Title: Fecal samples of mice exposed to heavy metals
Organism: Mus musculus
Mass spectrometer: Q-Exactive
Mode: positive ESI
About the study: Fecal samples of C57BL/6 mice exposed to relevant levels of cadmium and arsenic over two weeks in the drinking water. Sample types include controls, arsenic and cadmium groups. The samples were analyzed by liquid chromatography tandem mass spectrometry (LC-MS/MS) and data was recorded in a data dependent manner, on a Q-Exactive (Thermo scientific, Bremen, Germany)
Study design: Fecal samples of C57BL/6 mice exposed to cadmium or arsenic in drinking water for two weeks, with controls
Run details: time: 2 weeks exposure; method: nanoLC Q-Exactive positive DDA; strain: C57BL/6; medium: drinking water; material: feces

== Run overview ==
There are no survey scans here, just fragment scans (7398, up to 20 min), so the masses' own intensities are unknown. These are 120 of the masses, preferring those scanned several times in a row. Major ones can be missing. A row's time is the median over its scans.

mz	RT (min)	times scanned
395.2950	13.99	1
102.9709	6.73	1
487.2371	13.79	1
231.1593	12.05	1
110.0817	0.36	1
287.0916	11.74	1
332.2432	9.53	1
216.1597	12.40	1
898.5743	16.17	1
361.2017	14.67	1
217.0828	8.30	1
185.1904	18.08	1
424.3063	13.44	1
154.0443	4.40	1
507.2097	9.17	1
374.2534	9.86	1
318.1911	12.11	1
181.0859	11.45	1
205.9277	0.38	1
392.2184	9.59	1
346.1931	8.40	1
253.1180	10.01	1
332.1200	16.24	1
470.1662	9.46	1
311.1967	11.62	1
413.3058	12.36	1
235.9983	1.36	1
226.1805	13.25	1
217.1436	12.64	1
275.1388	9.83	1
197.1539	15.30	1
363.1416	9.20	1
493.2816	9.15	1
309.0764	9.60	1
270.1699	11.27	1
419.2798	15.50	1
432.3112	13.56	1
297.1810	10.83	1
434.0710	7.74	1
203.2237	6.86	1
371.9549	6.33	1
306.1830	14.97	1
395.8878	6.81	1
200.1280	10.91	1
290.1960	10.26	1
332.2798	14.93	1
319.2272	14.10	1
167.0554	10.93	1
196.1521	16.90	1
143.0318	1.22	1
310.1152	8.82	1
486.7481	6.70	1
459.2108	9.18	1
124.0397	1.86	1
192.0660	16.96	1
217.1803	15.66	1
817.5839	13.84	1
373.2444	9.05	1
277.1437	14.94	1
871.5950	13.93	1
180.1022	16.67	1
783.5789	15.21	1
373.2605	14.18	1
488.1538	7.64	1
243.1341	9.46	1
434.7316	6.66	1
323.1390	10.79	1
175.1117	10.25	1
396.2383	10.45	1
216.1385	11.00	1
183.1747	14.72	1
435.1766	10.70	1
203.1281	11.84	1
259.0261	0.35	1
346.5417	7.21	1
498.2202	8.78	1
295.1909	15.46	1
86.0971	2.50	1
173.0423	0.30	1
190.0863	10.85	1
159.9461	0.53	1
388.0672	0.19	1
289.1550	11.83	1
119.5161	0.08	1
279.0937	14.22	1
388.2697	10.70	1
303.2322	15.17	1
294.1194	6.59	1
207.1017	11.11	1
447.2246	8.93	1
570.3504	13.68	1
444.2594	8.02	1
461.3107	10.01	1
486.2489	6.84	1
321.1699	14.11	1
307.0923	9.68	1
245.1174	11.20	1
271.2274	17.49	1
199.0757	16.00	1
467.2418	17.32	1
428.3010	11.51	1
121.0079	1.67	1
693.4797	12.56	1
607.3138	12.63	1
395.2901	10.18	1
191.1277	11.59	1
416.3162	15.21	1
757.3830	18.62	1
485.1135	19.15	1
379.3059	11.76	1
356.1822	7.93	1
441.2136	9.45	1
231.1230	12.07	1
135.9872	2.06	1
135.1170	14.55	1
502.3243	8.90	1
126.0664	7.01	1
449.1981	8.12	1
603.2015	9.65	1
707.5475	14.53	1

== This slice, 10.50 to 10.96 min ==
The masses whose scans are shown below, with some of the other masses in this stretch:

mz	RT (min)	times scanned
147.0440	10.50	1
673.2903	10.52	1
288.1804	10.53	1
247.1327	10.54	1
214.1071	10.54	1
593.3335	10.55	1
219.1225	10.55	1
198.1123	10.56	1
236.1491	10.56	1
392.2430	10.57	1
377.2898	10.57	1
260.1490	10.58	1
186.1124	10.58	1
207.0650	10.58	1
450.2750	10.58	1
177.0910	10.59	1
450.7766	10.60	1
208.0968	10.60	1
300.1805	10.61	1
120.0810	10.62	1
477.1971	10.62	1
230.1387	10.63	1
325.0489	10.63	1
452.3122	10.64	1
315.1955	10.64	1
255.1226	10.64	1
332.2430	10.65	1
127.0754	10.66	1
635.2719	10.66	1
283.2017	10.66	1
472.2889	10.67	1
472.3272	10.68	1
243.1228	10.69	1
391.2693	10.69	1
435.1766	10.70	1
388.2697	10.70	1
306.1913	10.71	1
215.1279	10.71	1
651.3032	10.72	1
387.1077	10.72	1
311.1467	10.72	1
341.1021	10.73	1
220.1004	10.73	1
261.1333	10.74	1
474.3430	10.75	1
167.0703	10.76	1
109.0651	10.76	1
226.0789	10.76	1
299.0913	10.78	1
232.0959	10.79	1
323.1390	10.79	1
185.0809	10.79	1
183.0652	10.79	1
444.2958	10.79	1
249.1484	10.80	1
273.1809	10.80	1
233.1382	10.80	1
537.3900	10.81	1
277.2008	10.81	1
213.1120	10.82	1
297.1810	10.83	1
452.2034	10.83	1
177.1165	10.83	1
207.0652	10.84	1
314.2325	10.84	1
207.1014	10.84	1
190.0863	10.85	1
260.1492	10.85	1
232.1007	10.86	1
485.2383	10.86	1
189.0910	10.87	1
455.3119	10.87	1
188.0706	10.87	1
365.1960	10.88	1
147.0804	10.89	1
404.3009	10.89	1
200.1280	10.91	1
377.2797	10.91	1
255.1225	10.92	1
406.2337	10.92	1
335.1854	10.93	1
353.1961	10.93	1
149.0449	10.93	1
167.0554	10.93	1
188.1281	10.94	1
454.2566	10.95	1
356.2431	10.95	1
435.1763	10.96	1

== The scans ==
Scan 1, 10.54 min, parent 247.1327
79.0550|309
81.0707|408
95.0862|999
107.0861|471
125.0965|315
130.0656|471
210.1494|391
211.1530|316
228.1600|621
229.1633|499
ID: Ion formula probably C15H19O3+.
Fragment ions: 125.0965 C8H13O+ | 107.0861 C8H11+ | 95.0862 C7H11+ | 81.0707 C6H9+ | 79.0550 C6H7+

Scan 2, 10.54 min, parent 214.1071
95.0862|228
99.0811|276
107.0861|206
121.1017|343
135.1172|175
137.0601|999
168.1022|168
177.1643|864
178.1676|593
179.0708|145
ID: Likely formula C10H12O4 ([M+NH4]+, ion C10H16NO4+). A better scan would help confirm this.
Fragment ions: 179.0708 C10H11O3+ (H2O + NH3 lost) | 168.1022 C9H14NO2+ (CH2O2 lost) | 137.0601 C8H9O2+ (C2H7NO2 lost) | 121.1017 C9H13+ (CH3NO4 lost) | 107.0861 C8H11+ | 99.0811 C6H11O+ | 95.0862 C7H11+

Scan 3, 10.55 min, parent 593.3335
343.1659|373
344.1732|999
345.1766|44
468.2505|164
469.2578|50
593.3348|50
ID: Likely formula C33H44N4O6 ([M+H]+, ion C33H45N4O6+).
Chance of each structure for C33H44N4O6 [M+H]+: 0.16 CCC1=C(C)C(Cc2[nH]c(C=C3N=C(CC4NC(=O)C(C)C4CC)C(C)=C3CCC(=O)O)c(CCC(=O)O)c2C)NC1=O (in silico) | 0.84 other
Fragment ions: 593.3348 precursor | 468.2505 C26H34N3O5+ | 344.1732 C19H24N2O4+• | 343.1659 C19H23N2O4+

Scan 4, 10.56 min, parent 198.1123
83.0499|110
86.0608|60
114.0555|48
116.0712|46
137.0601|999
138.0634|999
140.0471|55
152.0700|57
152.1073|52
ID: Ion formula C10H16NO3+; adduct and structure open.
Fragment ions: 152.1073 C9H14NO+ (CH2O2 lost) | 137.0601 C8H9O2+ (C2H7NO lost) | 116.0712 C5H10NO2+ (C5H6O lost) | 114.0555 C5H8NO2+ (C5H8O lost) | 86.0608 C4H8NO+ | 83.0499 C5H7O+

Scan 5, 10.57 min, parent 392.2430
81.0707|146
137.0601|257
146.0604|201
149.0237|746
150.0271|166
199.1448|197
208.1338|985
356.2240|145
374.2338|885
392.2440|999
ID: Ion formula C22H34NO5+; adduct and structure open.
Fragment ions: 392.2440 precursor | 374.2338 C22H32NO4+ (H2O lost) | 356.2240 C22H30NO3+ (2 H2O lost) | 208.1338 C12H18NO2+ | 149.0237 C8H5O3+ | 146.0604 C9H8NO+ | 137.0601 C8H9O2+ | 81.0707 C6H9+

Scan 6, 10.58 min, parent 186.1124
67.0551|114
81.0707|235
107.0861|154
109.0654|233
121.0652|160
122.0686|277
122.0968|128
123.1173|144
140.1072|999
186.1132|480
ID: Ion formula C9H16NO3+; adduct and structure open.
Fragment ions: 186.1132 precursor | 140.1072 C8H14NO+ (CH2O2 lost) | 122.0968 C8H12N+ (CH2O2 + H2O lost) | 121.0652 C8H9O+ | 109.0654 C7H9O+ (C2H7NO2 lost) | 107.0861 C8H11+ (CH5NO3 lost) | 81.0707 C6H9+ | 67.0551 C5H7+

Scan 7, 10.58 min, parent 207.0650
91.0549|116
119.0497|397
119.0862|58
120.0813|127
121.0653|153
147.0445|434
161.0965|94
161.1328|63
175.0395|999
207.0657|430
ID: Precursor ion composition C11H11O4+; no structure assigned.
Fragment ions: 207.0657 precursor | 175.0395 C10H7O3+ (CH4O lost) | 147.0445 C9H7O2+ (C2H4O2 lost) | 121.0653 C8H9O+ (C3H2O3 lost) | 119.0862 C9H11+ (C2O4 lost) | 119.0497 C8H7O+ (C3H4O3 lost) | 91.0549 C7H7+

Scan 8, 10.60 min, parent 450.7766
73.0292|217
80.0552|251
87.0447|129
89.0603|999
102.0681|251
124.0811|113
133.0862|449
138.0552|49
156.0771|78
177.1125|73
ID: Small ions: 156.0771 C6H10N3O2+, 89.0603 C4H9O2+, 87.0447 C4H7O2+, 73.0292 C3H5O2+.

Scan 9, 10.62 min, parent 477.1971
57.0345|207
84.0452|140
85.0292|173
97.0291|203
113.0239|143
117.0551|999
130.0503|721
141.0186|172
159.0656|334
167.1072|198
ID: Ion formula probably C21H33O12+.
Fragment ions: 167.1072 C10H15O2+ | 159.0656 C7H11O4+ | 141.0186 C6H5O4+ | 117.0551 C5H9O3+ | 113.0239 C5H5O3+ | 97.0291 C5H5O2+ | 85.0292 C4H5O2+ | 57.0345 C3H5O+

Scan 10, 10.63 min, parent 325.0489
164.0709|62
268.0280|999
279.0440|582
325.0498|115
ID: Ion C13H13N2O6S+; neutral C13H12N2O6S, RDBE 9; structure open.
Fragment ions: 325.0498 precursor | 279.0440 C12H11N2O4S+ (CH2O2 lost) | 268.0280 C11H10NO5S+ (C2H3NO lost) | 164.0709 C9H10NO2+

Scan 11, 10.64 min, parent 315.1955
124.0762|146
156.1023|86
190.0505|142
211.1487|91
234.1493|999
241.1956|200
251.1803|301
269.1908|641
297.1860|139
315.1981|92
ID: Ion formula C20H27O3+; adduct and structure open. A better scan would help confirm this. Much of the strong signal is not assigned to this ion.

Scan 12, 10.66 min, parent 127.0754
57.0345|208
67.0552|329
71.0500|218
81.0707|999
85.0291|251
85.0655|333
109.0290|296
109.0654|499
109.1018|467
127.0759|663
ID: Likely formula C7H10O2 ([M+H]+, ion C7H11O2+).
Chance of each structure for C7H10O2 [M+H]+: 0.04 5-methylhex-4-ene-2,3-dione, CC(=O)C(=O)C=C(C)C | 0.04 2-oxohept-3-enal, CCCC=CC(=O)C=O | 0.04 CC1CC(C)C(=O)C1=O | 0.04 2-methylhex-2-enedial, CC(C=O)=CCCC=O | 0.84 other
Fragment ions: 127.0759 precursor | 109.0654 C7H9O+ (H2O lost) | 85.0655 C5H9O+ (C2H2O lost) | 85.0291 C4H5O2+ (C3H6 lost) | 81.0707 C6H9+ (CH2O2 lost) | 71.0500 C4H7O+ (C3H4O lost) | 67.0552 C5H7+ (C2H4O2 lost) | 57.0345 C3H5O+ (C4H6O lost)

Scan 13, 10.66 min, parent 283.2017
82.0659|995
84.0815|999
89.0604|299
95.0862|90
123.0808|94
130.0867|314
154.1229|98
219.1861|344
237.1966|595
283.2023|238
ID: Ion formula C15H27N2O3+; adduct and structure open. A better scan would help confirm this.
Fragment ions: 283.2023 precursor | 237.1966 C14H25N2O+ (CH2O2 lost) | 219.1861 C14H23N2+ (CH2O2 + H2O lost) | 154.1229 C9H16NO+ | 130.0867 C6H12NO2+ | 123.0808 C8H11O+ | 95.0862 C7H11+ | 84.0815 C5H10N+ | 82.0659 C5H8N+

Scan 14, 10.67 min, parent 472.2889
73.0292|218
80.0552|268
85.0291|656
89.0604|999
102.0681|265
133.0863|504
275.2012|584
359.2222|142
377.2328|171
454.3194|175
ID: Formula candidates: C24H42NO8+, score 0.11. Small ions: 89.0604 C4H9O2+, 85.0291 C4H5O2+, 73.0292 C3H5O2+.

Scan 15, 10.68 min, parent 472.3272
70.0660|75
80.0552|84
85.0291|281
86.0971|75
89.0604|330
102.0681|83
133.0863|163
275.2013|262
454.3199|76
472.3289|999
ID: Likely formula C25H45NO7 ([M+H]+, ion C25H46NO7+).
Fragment ions: 472.3289 precursor | 454.3199 C25H44NO6+ (H2O lost) | 86.0971 C5H12N+ | 85.0291 C4H5O2+ | 70.0660 C4H8N+

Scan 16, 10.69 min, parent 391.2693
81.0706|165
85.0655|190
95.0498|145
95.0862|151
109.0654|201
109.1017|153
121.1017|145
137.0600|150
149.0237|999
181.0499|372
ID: Ion formula probably C20H39O7+.
Fragment ions: 181.0499 C9H9O4+ | 149.0237 C8H5O3+ | 137.0600 C8H9O2+ | 121.1017 C9H13+ | 109.1017 C8H13+ | 109.0654 C7H9O+ | 95.0862 C7H11+ | 95.0498 C6H7O+ | 85.0655 C5H9O+ | 81.0706 C6H9+

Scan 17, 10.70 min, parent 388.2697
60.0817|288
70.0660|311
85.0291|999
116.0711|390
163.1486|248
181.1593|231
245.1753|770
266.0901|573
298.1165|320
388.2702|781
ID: Lipid: CAR 13:1;O2 (C20H37NO6, [M+H]+). Only the carbons, unsaturation and extra oxygens of the chain are known.
Fragment ions: 388.2702 precursor | 245.1753 C13H25O4+ | 181.1593 C12H21O+ | 163.1486 C12H19+ | 116.0711 C5H10NO2+ | 85.0291 C4H5O2+ | 70.0660 C4H8N+ | 60.0817 C3H10N+

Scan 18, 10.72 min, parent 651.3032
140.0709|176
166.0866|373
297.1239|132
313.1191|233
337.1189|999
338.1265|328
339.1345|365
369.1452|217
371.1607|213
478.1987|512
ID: Likely formula C34H42N4O9 ([M+H]+, ion C34H43N4O9+). Class: Tetrapyrroles and derivatives.
Chance of each structure for C34H42N4O9 [M+H]+: 0.17 COC(=O)C1C(=O)c2c([nH]c(CC3NC(=O)C(C)=C3CCO)c2C)C1c1[nH]c(CC2NC(=O)C(CCO)=C2C)c(C)c1CCC(=O)O (in silico) | 0.83 other
Fragment ions: 478.1987 C26H28N3O6+ | 371.1607 C20H23N2O5+ | 369.1452 C20H21N2O5+ | 339.1345 C19H19N2O4+ | 338.1265 C16H20NO7+ | 337.1189 C19H17N2O4+ | 313.1191 C17H17N2O4+ | 297.1239 C17H17N2O3+ | 166.0866 C9H12NO2+ | 140.0709 C7H10NO2+

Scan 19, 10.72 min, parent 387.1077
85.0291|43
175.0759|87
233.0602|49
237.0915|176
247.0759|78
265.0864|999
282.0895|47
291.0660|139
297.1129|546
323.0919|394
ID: Likely formula C20H18O8 ([M+H]+, ion C20H19O8+).
Chance of each structure for C20H18O8 [M+H]+: 0.08 COc1cc(C=C2C(=O)OC(c3ccc(O)c(OC)c3)C2C(=O)O)ccc1O | 0.06 COc1cc(C=C(C(=O)O)C(=Cc2ccc(O)c(OC)c2)C(=O)O)ccc1O | 0.05 DCA-CC, COc1cc(C2Oc3c(OC)cc(C=CC(=O)O)cc3C2C(=O)O)ccc1O | 0.03 COc1cc(C=C(C(=O)O)c2c(C=CC(=O)O)ccc(OC)c2O)ccc1O | 0.78 other
Fragment ions: 323.0919 C19H15O5+ (CH2O2 + H2O lost) | 297.1129 C18H17O4+ (C2H2O4 lost) | 291.0660 C18H11O4+ | 265.0864 C17H13O3+ | 247.0759 C17H11O2+ | 237.0915 C16H13O2+ | 233.0602 C16H9O2+ | 175.0759 C11H11O2+ | 85.0291 C4H5O2+

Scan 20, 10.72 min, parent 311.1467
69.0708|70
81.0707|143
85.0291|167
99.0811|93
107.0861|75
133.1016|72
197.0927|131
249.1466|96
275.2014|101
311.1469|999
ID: Small ions: 133.1016 C10H13+, 107.0861 C8H11+, 99.0811 C6H11O+, 85.0291 C4H5O2+, 81.0707 C6H9+, 69.0708 C5H9+.

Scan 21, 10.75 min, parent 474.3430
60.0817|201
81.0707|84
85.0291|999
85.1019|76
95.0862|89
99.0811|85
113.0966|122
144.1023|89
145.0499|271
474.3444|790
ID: A weak lead: CAR 18:1;O3, C25H47NO7, [M+H]+.
Fragment ions: 474.3444 precursor | 145.0499 C6H9O4+ | 144.1023 C7H14NO2+ | 113.0966 C7H13O+ | 99.0811 C6H11O+ | 95.0862 C7H11+ | 85.1019 C6H13+ | 85.0291 C4H5O2+ | 81.0707 C6H9+ | 60.0817 C3H10N+

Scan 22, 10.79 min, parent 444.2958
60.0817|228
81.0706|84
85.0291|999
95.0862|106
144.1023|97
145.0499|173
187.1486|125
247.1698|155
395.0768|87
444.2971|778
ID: Likely formula C23H41NO7 ([M+H]+, ion C23H42NO7+).
Fragment ions: 444.2971 precursor | 187.1486 C14H19+ | 145.0499 C6H9O4+ | 144.1023 C7H14NO2+ | 95.0862 C7H11+ | 85.0291 C4H5O2+ | 81.0706 C6H9+ | 60.0817 C3H10N+

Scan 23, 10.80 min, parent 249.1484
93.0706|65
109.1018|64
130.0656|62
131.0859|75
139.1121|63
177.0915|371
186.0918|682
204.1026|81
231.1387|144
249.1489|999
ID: Ion formula probably C15H21O3+.

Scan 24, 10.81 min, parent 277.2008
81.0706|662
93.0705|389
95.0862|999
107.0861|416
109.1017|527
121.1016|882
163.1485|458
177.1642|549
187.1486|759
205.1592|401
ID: Formula candidates: C14H29O5+, score 0.85. The first would be C14H28O5 as [M+H]+. Assuming C14H29O5+: peaks explained: 205.1592 C14H21O+, 187.1486 C14H19+, 177.1642 C13H21+, 163.1485 C12H19+, 121.1016 C9H13+, 109.1017 C8H13+, 107.0861 C8H11+, 95.0862 C7H11+, 93.0705 C7H9+, 81.0706 C6H9+.

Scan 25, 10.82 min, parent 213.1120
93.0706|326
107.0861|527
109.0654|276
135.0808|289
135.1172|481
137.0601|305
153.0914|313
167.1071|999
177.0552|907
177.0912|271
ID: Likely formula C11H16O4 ([M+H]+, ion C11H17O4+).
Fragment ions: 177.0912 C11H13O2+ (2 H2O lost) | 167.1071 C10H15O2+ (CH2O2 lost) | 153.0914 C9H13O2+ (C2H4O2 lost) | 137.0601 C8H9O2+ (C3H8O2 lost) | 135.1172 C10H15+ (CH2O4 lost) | 135.0808 C9H11O+ (C2H6O3 lost) | 109.0654 C7H9O+ | 107.0861 C8H11+ | 93.0706 C7H9+

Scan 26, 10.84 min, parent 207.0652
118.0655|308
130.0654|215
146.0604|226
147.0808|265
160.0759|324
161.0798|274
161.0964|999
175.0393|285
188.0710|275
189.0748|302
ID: Ion formula probably C11H11O4+. Much of the strong signal is not assigned to this ion.

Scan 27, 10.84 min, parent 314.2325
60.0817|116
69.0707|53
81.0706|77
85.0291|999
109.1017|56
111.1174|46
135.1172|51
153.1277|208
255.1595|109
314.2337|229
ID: CAR 10:1, C17H31NO4, [M+H]+; acylcarnitine by its class-specific fragments.
Fragment ions: 314.2337 precursor | 255.1595 C14H23O4+ (C3H9N lost) | 153.1277 C10H17O+ | 135.1172 C10H15+ | 111.1174 C8H15+ | 109.1017 C8H13+ | 85.0291 C4H5O2+ | 81.0706 C6H9+ | 69.0707 C5H9+ | 60.0817 C3H10N+

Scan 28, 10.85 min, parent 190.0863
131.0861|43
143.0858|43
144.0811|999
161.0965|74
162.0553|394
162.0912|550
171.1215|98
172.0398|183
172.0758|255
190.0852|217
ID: Ion formula C11H12NO2+; adduct and structure open. May be an in-source fragment.
Fragment ions: 190.0852 precursor | 172.0758 C11H10NO+ (H2O lost) | 162.0912 C10H12NO+ (CO lost) | 162.0553 C9H8NO2+ (C2H4 lost) | 144.0811 C10H10N+ (CH2O2 lost) | 131.0861 C10H11+ (CHNO2 lost)

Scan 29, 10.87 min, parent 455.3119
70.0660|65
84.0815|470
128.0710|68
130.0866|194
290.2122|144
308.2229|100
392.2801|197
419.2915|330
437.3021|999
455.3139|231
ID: Likely formula C24H42N2O6 ([M+H]+, ion C24H43N2O6+).
Fragment ions: 455.3139 precursor | 437.3021 C24H41N2O5+ (H2O lost) | 419.2915 C24H39N2O4+ (2 H2O lost) | 392.2801 C23H38NO4+ (CH5NO2 lost) | 308.2229 C18H30NO3+ | 290.2122 C18H28NO2+ | 130.0866 C6H12NO2+ | 128.0710 C6H10NO2+ | 84.0815 C5H10N+ | 70.0660 C4H8N+

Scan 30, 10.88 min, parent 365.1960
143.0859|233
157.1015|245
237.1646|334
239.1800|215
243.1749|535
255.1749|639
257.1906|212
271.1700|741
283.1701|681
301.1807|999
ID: Likely formula C20H28O6 ([M+H]+, ion C20H29O6+).
Chance of each structure for C20H28O6 [M+H]+: 0.14 gibberellin A44 diacid, C=C1CC23CC1(O)CCC2C1(CO)CCCC(C)(C(=O)O)C1C3C(=O)O | 0.86 other
Fragment ions: 301.1807 C19H25O3+ (CH2O2 + H2O lost) | 283.1701 C19H23O2+ | 271.1700 C18H23O2+ (C2H6O4 lost) | 257.1906 C18H25O+ | 255.1749 C18H23O+ | 243.1749 C17H23O+ | 239.1800 C18H23+ | 237.1646 C18H21+ | 157.1015 C12H13+ | 143.0859 C11H11+

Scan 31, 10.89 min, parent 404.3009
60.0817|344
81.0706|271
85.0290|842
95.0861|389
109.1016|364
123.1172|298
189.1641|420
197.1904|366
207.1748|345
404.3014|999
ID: CAR 14:0;O2, C21H41NO6, [M+H]+; acylcarnitine by its class-specific fragments. The places of the oxygens and of any double bond are not determined.
Fragment ions: 404.3014 precursor | 207.1748 C14H23O+ | 197.1904 C13H25O+ | 189.1641 C14H21+ | 123.1172 C9H15+ | 109.1016 C8H13+ | 95.0861 C7H11+ | 85.0290 C4H5O2+ | 81.0706 C6H9+ | 60.0817 C3H10N+

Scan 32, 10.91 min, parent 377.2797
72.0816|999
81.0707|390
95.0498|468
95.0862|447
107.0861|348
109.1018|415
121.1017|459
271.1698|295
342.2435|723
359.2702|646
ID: Likely formula C22H36N2O3 ([M+H]+, ion C22H37N2O3+).
Fragment ions: 359.2702 C22H35N2O2+ (H2O lost) | 342.2435 C22H32NO2+ (H2O + NH3 lost) | 121.1017 C9H13+ | 109.1018 C8H13+ | 107.0861 C8H11+ | 95.0862 C7H11+ | 95.0498 C6H7O+ | 81.0707 C6H9+ | 72.0816 C4H10N+

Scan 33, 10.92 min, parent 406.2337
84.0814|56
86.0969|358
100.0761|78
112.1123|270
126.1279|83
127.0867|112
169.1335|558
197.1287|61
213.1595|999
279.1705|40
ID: Likely formula C21H31N3O5 ([M+H]+, ion C21H32N3O5+).
Fragment ions: 279.1705 C15H23N2O3+ | 197.1287 C10H17N2O2+ | 169.1335 C9H17N2O+ | 127.0867 C6H11N2O+ | 126.1279 C8H16N+ | 112.1123 C7H14N+ | 100.0761 C5H10NO+ | 86.0969 C5H12N+ | 84.0814 C5H10N+

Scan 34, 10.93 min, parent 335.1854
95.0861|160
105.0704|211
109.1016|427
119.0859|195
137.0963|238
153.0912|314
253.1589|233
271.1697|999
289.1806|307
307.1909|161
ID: Ion formula C19H27O5+; adduct and structure open.
Fragment ions: 307.1909 C18H27O4+ (CO lost) | 289.1806 C18H25O3+ (CH2O2 lost) | 271.1697 C18H23O2+ (CH2O2 + H2O lost) | 253.1589 C18H21O+ | 153.0912 C9H13O2+ | 137.0963 C9H13O+ | 119.0859 C9H11+ | 109.1016 C8H13+ | 105.0704 C8H9+ | 95.0861 C7H11+

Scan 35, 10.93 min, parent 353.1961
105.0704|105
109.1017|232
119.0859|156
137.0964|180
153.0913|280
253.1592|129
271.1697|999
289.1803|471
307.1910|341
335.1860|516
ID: Likely formula C19H28O6 ([M+H]+, ion C19H29O6+).
Fragment ions: 335.1860 C19H27O5+ (H2O lost) | 307.1910 C18H27O4+ (CH2O2 lost) | 289.1803 C18H25O3+ (CH2O2 + H2O lost) | 271.1697 C18H23O2+ | 253.1592 C18H21O+ | 153.0913 C9H13O2+ | 137.0964 C9H13O+ | 119.0859 C9H11+ | 109.1017 C8H13+ | 105.0704 C8H9+

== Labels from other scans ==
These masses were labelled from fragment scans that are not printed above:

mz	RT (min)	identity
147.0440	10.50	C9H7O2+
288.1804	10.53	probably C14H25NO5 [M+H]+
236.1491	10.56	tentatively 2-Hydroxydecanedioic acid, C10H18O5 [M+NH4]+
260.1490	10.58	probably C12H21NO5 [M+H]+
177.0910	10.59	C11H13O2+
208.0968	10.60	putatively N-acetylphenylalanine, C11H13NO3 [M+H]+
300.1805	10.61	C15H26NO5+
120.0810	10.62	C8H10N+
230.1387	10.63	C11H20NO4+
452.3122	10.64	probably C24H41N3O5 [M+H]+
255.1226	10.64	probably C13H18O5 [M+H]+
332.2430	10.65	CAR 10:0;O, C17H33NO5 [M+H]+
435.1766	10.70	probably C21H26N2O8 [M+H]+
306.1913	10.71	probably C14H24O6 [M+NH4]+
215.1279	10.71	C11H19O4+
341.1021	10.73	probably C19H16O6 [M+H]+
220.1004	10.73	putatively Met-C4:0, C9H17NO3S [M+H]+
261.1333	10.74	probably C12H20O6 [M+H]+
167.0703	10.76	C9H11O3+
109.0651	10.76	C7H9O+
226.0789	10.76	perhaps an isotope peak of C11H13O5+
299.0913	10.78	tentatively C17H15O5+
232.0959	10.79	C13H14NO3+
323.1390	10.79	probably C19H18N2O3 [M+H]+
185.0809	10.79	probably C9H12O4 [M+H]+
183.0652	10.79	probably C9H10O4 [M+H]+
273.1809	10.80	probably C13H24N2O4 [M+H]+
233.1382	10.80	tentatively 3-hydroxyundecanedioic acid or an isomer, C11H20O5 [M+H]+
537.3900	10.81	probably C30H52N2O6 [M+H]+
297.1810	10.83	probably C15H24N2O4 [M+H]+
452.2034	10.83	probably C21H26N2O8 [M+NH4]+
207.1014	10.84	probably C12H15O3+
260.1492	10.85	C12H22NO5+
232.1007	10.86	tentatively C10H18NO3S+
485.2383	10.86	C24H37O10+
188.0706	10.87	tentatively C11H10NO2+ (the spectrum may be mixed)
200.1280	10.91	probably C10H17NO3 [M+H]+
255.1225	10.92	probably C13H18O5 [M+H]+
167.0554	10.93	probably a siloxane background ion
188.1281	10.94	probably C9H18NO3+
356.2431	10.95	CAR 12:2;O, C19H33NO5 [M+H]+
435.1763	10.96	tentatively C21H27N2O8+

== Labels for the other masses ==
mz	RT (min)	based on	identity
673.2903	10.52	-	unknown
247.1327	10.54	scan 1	tentatively C15H19O3+
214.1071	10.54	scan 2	probably C10H12O4 [M+NH4]+
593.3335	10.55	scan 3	probably C33H44N4O6 [M+H]+
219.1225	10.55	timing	probably [M+H]+ of the molecule that gives 236.1491 (tentatively 2-Hydroxydecanedioic acid)
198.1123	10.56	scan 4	C10H16NO3+
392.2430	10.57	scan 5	C22H34NO5+
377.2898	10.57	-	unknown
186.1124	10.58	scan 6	C9H16NO3+
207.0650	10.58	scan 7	C11H11O4+
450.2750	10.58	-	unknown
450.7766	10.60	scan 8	unknown
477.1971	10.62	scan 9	tentatively C21H33O12+
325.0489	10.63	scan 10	C13H13N2O6S+
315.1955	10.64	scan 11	probably C20H27O3+ (the spectrum may be mixed)
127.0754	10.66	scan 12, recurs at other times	probably C7H10O2 [M+H]+ (perhaps background, or a peak's tail)
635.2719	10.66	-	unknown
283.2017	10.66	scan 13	probably C15H27N2O3+
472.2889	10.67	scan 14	unknown
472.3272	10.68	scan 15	probably C25H45NO7 [M+H]+
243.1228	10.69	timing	probably [M+H-H2O]+ of the molecule that gives 261.1333 (C12H20O6)
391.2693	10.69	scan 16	tentatively C20H39O7+
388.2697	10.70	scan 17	CAR 13:1;O2, C20H37NO6 [M+H]+
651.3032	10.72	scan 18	probably C34H42N4O9 [M+H]+
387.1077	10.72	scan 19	probably C20H18O8 [M+H]+
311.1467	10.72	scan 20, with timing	probably [M+Na]+ of the molecule that gives 306.1913 (C14H24O6)
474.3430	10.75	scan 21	tentatively CAR 18:1;O3, C25H47NO7 [M+H]+
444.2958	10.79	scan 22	probably C23H41NO7 [M+H]+
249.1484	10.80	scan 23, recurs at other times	tentatively C15H21O3+ (perhaps background, or a peak's tail)
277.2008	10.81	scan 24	unknown
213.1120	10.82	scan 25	probably C11H16O4 [M+H]+
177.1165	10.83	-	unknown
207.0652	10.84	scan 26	tentatively C11H11O4+ (the spectrum may be mixed)
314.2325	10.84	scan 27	CAR 10:1, C17H31NO4 [M+H]+
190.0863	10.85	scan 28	C11H12NO2+
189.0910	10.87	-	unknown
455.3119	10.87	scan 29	probably C24H42N2O6 [M+H]+
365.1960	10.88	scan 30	probably C20H28O6 [M+H]+
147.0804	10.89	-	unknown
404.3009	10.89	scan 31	CAR 14:0;O2, C21H41NO6 [M+H]+
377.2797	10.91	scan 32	probably C22H36N2O3 [M+H]+
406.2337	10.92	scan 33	probably C21H31N3O5 [M+H]+
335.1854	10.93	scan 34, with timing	probably [M+H-H2O]+ of the molecule that gives 353.1961 (C19H28O6)
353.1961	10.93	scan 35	probably C19H28O6 [M+H]+
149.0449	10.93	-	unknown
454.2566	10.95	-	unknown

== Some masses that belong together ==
- At 10.56 min, 2 masses probably come from one molecule, tentatively 2-Hydroxydecanedioic acid (C10H18O5): 236.1491 [M+NH4]+ and 219.1225 [M+H]+.
- At 10.71 min, 2 masses probably come from one molecule, C14H24O6: 306.1913 [M+NH4]+ and 311.1467 [M+Na]+.
- At 10.74 min, 2 masses probably come from one molecule, C12H20O6: 261.1333 [M+H]+ and 243.1228 [M+H-H2O]+.
- At 10.93 min, 2 masses probably come from one molecule, C19H28O6: 353.1961 [M+H]+ and 335.1854 [M+H-H2O]+.